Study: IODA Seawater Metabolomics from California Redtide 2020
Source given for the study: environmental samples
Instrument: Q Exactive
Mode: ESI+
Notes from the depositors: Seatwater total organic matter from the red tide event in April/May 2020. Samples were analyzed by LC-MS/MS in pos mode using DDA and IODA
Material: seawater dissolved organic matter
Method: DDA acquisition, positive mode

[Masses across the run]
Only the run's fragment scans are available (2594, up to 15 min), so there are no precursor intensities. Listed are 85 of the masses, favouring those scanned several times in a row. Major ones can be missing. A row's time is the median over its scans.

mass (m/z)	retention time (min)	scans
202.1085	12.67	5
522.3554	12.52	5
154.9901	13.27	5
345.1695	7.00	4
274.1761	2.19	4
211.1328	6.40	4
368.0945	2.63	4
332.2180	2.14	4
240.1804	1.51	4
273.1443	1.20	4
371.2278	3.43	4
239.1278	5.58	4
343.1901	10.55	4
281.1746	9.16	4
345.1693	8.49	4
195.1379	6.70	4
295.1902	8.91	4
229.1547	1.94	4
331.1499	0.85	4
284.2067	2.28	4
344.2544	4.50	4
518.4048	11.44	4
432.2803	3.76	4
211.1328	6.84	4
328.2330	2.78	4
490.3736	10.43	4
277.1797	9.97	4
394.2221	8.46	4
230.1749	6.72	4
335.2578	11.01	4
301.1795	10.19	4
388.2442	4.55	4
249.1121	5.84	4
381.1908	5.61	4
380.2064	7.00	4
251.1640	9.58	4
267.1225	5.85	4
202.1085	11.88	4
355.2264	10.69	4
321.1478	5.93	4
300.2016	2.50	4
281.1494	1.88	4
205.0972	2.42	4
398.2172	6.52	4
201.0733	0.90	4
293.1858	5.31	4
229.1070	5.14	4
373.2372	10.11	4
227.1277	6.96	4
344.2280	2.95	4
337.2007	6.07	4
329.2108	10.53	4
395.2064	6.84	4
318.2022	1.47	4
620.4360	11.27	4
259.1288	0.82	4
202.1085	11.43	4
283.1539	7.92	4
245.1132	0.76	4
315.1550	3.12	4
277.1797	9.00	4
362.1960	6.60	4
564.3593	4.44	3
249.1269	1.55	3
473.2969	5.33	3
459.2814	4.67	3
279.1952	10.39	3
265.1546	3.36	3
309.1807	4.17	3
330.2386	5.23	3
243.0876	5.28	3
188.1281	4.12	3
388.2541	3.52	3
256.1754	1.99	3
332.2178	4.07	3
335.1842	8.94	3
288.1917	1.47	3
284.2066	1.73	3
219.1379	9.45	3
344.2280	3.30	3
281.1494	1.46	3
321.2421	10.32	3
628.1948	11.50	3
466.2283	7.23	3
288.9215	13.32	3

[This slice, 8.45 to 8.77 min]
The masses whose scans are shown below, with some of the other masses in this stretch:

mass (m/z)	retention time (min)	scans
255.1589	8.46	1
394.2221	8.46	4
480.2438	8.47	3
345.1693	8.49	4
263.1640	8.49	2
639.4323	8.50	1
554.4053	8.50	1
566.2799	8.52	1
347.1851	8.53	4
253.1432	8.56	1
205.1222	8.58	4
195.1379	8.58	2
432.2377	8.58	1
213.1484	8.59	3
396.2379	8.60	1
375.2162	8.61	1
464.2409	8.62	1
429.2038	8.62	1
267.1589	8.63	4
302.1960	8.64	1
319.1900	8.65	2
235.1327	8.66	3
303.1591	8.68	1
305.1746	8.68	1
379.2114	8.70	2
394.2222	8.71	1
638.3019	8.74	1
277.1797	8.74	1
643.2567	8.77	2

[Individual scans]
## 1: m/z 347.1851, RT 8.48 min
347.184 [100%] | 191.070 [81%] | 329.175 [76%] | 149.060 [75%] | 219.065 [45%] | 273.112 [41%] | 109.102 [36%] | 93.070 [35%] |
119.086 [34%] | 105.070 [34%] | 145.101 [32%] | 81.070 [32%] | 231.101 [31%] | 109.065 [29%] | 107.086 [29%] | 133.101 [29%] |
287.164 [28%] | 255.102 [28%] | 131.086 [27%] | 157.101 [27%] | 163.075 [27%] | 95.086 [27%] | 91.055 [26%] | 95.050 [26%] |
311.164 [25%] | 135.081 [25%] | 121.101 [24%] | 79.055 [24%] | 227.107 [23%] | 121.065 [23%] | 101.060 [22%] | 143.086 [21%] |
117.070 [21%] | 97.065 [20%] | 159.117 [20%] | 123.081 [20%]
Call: Ion formula C20H27O5+; adduct and structure open.

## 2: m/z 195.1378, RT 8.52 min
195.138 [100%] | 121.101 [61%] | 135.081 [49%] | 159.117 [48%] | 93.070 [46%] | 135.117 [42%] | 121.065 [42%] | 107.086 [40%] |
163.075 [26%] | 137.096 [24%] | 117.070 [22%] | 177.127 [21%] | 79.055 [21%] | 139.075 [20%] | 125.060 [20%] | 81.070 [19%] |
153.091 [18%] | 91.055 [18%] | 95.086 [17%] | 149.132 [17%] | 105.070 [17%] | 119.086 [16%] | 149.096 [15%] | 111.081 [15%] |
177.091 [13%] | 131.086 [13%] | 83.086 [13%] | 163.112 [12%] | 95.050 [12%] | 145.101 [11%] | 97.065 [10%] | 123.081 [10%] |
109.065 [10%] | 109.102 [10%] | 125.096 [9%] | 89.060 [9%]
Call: Ion formula C12H19O2+; adduct and structure open.

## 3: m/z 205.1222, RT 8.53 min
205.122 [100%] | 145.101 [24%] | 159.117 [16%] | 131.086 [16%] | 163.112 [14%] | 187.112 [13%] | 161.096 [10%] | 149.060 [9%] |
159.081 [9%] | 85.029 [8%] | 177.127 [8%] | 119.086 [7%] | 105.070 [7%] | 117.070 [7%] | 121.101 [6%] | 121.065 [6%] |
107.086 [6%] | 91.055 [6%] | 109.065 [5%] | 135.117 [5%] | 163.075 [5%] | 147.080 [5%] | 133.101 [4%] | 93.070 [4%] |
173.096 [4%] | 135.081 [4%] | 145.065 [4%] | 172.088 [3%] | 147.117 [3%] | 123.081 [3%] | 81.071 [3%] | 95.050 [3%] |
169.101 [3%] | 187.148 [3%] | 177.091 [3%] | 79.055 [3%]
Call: Ion formula C13H17O2+; adduct and structure open.

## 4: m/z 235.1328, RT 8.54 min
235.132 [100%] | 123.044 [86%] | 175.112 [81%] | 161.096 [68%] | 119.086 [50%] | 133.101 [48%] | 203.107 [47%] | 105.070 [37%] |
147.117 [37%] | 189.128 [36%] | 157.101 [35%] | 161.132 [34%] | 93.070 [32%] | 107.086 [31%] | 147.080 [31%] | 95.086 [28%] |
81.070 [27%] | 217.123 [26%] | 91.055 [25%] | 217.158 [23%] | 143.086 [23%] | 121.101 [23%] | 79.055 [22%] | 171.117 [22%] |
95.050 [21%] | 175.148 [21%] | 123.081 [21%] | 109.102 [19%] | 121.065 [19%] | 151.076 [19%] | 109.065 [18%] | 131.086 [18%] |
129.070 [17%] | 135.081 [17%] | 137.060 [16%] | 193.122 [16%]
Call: Ion formula C14H19O3+; adduct and structure open.

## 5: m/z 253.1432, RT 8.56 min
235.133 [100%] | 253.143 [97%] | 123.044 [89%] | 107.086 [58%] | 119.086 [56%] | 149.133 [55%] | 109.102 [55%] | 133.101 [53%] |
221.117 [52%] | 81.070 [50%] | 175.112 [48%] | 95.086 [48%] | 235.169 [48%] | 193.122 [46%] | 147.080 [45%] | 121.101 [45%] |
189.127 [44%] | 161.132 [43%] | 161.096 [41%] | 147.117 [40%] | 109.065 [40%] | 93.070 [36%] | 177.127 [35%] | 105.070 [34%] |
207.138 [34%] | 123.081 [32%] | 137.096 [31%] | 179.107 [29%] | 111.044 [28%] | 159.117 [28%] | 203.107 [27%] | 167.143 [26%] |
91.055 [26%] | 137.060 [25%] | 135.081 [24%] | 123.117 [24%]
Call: Ion formula C14H21O4+; adduct and structure open.

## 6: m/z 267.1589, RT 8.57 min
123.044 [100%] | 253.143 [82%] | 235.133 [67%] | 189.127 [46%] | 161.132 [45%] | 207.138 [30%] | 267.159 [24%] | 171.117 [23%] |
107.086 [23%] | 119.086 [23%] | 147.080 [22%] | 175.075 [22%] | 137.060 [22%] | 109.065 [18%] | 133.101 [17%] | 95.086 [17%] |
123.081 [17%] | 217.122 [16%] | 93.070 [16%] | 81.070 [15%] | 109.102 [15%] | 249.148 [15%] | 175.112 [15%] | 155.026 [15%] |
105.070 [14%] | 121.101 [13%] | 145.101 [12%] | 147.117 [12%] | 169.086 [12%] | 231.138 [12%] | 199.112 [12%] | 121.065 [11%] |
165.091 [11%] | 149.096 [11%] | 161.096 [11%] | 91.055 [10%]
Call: Ion formula C15H23O4+; adduct and structure open.

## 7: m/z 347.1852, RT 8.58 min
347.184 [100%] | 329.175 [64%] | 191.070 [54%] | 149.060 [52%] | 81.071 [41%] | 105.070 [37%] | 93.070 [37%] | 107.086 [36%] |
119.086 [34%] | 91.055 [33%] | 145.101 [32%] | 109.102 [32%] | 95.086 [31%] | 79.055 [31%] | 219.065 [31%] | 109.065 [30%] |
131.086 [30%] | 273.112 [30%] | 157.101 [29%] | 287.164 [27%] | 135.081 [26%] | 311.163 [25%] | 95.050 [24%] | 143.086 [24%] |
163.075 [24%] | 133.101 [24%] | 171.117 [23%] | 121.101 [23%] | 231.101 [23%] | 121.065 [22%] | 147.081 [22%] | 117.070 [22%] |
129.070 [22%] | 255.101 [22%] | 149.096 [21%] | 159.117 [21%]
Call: Ion formula C20H27O5+; adduct and structure open.

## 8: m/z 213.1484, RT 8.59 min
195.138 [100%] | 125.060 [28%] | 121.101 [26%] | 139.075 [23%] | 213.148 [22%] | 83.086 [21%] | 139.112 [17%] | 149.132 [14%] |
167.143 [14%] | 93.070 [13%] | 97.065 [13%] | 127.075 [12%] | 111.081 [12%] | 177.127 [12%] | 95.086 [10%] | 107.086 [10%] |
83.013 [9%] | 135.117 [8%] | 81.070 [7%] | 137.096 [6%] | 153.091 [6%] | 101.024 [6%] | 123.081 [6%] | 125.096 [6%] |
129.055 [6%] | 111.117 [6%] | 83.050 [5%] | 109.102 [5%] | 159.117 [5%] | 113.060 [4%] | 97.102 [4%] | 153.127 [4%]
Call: Level 3: related to the [M+H-H2O]+ ion of 3-hydroxylauric acid, CCCCCCCCCC(O)CC(=O)O, with +O -H2 (+13.9793 Da). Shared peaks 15, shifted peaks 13. Ion formula C12H21O3+. The scaffold is a hypothesis.

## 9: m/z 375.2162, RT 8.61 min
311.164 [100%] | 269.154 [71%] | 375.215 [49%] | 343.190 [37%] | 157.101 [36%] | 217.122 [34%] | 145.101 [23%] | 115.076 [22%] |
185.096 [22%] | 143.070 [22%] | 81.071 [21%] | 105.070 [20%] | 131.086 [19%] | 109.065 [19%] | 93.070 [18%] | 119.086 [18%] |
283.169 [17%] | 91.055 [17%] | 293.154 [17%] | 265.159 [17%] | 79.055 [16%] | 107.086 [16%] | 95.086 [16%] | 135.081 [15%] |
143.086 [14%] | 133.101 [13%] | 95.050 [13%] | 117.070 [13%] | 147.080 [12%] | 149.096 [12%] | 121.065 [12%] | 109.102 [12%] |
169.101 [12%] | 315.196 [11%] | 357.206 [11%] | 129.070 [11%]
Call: Ion formula C22H31O5+; adduct and structure open.

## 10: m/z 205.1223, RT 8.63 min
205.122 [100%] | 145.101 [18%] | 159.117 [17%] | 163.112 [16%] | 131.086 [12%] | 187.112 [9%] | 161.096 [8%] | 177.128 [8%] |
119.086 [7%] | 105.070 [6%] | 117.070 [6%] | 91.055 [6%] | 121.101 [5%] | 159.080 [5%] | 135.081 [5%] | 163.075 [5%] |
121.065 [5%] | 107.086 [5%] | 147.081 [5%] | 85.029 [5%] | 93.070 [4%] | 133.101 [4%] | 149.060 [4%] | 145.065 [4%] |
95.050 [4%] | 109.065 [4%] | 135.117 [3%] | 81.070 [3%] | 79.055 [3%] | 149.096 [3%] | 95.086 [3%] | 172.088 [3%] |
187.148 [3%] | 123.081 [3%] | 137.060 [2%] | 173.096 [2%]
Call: Ion formula C13H17O2+; adduct and structure open.

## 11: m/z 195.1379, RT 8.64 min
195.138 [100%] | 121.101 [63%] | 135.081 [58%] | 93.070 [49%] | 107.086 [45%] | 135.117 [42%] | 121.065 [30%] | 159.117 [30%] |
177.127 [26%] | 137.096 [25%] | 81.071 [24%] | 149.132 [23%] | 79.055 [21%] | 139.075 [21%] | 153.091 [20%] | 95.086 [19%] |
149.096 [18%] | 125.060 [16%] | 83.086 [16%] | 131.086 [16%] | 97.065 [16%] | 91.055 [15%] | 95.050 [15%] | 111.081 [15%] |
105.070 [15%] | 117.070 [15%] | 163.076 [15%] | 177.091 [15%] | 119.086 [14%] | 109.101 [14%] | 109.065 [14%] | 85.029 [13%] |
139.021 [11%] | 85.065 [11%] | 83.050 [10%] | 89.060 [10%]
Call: Ion formula C12H19O2+; adduct and structure open.

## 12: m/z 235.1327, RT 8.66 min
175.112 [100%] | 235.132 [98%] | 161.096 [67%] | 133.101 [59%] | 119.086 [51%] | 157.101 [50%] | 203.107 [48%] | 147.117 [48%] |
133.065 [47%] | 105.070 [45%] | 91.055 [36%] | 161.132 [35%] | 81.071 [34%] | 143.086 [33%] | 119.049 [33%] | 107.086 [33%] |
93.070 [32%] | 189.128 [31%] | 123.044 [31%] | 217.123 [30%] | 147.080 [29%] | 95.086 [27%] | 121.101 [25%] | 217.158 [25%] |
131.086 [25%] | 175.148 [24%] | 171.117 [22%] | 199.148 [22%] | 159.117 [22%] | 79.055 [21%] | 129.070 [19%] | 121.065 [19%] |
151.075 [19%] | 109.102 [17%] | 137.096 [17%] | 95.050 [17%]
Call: Ion formula C14H19O3+; adduct and structure open.

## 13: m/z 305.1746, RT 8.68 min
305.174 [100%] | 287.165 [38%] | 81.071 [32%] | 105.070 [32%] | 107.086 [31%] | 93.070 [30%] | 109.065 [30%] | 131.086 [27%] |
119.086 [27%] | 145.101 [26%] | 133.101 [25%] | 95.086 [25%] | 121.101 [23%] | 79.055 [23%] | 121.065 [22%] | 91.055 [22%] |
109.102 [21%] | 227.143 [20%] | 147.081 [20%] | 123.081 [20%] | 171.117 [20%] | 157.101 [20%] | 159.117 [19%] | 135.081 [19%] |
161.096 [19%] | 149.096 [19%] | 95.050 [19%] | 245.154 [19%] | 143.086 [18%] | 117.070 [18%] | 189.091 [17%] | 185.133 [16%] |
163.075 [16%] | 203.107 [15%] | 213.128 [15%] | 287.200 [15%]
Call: Ion formula C18H25O4+; adduct and structure open.

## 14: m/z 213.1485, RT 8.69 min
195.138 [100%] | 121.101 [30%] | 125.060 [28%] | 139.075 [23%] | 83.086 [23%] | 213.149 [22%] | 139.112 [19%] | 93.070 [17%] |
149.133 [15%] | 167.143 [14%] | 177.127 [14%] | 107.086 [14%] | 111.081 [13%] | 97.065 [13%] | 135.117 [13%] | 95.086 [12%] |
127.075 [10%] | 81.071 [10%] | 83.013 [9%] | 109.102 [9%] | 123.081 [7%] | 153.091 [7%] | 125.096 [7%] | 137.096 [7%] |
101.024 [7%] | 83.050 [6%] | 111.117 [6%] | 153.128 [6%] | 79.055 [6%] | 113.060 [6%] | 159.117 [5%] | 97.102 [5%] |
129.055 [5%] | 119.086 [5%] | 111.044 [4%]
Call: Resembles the [M+H-H2O]+ spectrum of 3-hydroxylauric acid (CCCCCCCCCC(O)CC(=O)O, m/z 199.1693); the precursor differs by +O -H2. (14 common, 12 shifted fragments) That gives C12H21O3+. The formula is firmer than the structure.

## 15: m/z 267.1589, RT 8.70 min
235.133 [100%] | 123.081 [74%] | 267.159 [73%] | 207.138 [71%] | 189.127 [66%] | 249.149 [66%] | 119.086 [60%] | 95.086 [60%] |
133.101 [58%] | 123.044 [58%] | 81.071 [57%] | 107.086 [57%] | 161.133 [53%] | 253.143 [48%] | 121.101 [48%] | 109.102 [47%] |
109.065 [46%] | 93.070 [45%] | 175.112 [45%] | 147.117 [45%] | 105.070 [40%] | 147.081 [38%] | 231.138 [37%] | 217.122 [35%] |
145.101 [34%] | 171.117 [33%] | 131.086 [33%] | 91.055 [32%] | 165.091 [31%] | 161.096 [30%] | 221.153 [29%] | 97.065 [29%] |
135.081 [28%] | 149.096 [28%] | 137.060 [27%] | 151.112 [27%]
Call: Ion formula C15H23O4+; adduct and structure open.

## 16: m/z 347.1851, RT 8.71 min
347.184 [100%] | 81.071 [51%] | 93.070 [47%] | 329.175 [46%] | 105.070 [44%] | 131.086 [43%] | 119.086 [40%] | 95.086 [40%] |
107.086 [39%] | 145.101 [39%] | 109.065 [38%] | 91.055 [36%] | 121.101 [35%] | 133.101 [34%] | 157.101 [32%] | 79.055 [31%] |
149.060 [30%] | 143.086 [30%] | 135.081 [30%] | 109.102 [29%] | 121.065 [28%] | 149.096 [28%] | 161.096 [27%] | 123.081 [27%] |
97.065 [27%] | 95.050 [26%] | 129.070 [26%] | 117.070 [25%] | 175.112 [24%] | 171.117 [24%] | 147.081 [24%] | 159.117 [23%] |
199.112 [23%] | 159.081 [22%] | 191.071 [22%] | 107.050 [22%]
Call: Ion formula C20H27O5+; adduct and structure open.

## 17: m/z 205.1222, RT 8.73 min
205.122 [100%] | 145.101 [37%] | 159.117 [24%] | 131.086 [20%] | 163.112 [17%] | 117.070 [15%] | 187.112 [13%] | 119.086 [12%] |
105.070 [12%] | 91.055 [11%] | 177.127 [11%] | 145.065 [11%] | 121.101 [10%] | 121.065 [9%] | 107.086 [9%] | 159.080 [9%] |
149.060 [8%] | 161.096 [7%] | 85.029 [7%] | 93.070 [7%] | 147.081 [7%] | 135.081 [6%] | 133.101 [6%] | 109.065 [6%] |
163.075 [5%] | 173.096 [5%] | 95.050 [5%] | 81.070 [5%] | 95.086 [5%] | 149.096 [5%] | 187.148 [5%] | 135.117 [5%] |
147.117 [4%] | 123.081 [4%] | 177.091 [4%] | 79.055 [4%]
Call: Ion formula C13H17O2+; adduct and structure open.

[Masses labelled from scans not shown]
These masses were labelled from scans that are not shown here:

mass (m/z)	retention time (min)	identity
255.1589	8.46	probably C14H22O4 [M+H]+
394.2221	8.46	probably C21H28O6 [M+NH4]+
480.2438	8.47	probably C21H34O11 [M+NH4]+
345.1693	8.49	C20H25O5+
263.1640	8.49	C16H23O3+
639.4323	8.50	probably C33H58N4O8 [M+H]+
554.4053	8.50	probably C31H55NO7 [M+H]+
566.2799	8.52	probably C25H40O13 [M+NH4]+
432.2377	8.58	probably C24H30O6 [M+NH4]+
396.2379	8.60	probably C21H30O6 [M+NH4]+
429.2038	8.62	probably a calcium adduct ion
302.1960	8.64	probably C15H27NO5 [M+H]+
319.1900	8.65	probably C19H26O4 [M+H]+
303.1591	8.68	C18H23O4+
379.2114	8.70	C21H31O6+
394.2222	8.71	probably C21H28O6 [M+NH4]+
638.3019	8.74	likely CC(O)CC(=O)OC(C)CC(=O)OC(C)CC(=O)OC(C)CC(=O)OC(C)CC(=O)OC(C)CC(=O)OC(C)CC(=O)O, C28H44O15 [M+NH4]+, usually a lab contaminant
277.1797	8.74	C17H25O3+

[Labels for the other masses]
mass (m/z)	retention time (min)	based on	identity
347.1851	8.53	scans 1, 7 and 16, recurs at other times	C20H27O5+ (perhaps background, or a peak's tail)
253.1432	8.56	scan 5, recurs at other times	C14H21O4+ (perhaps background, or a peak's tail)
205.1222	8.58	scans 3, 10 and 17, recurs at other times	C13H17O2+ (perhaps background, or a peak's tail)
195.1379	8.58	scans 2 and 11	C12H19O2+
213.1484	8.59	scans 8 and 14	C12H21O3+
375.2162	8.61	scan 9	C22H31O5+
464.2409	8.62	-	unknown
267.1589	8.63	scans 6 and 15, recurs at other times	C15H23O4+ (perhaps background, or a peak's tail)
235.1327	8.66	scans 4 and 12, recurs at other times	C14H19O3+ (perhaps background, or a peak's tail)
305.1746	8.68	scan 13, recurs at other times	C18H25O4+ (perhaps background, or a peak's tail)
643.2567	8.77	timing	probably [M+Na]+ of the molecule that gives 638.3019 (C28H44O15), usually a lab contaminant

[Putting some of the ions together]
- At 8.74 min, 2 masses probably come from one molecule, likely CC(O)CC(=O)OC(C)CC(=O)OC(C)CC(=O)OC(C)CC(=O)OC(C)CC(=O)OC(C)CC(=O)OC(C)CC(=O)O (C28H44O15), usually a lab contaminant: 638.3019 [M+NH4]+ and 643.2567 [M+Na]+.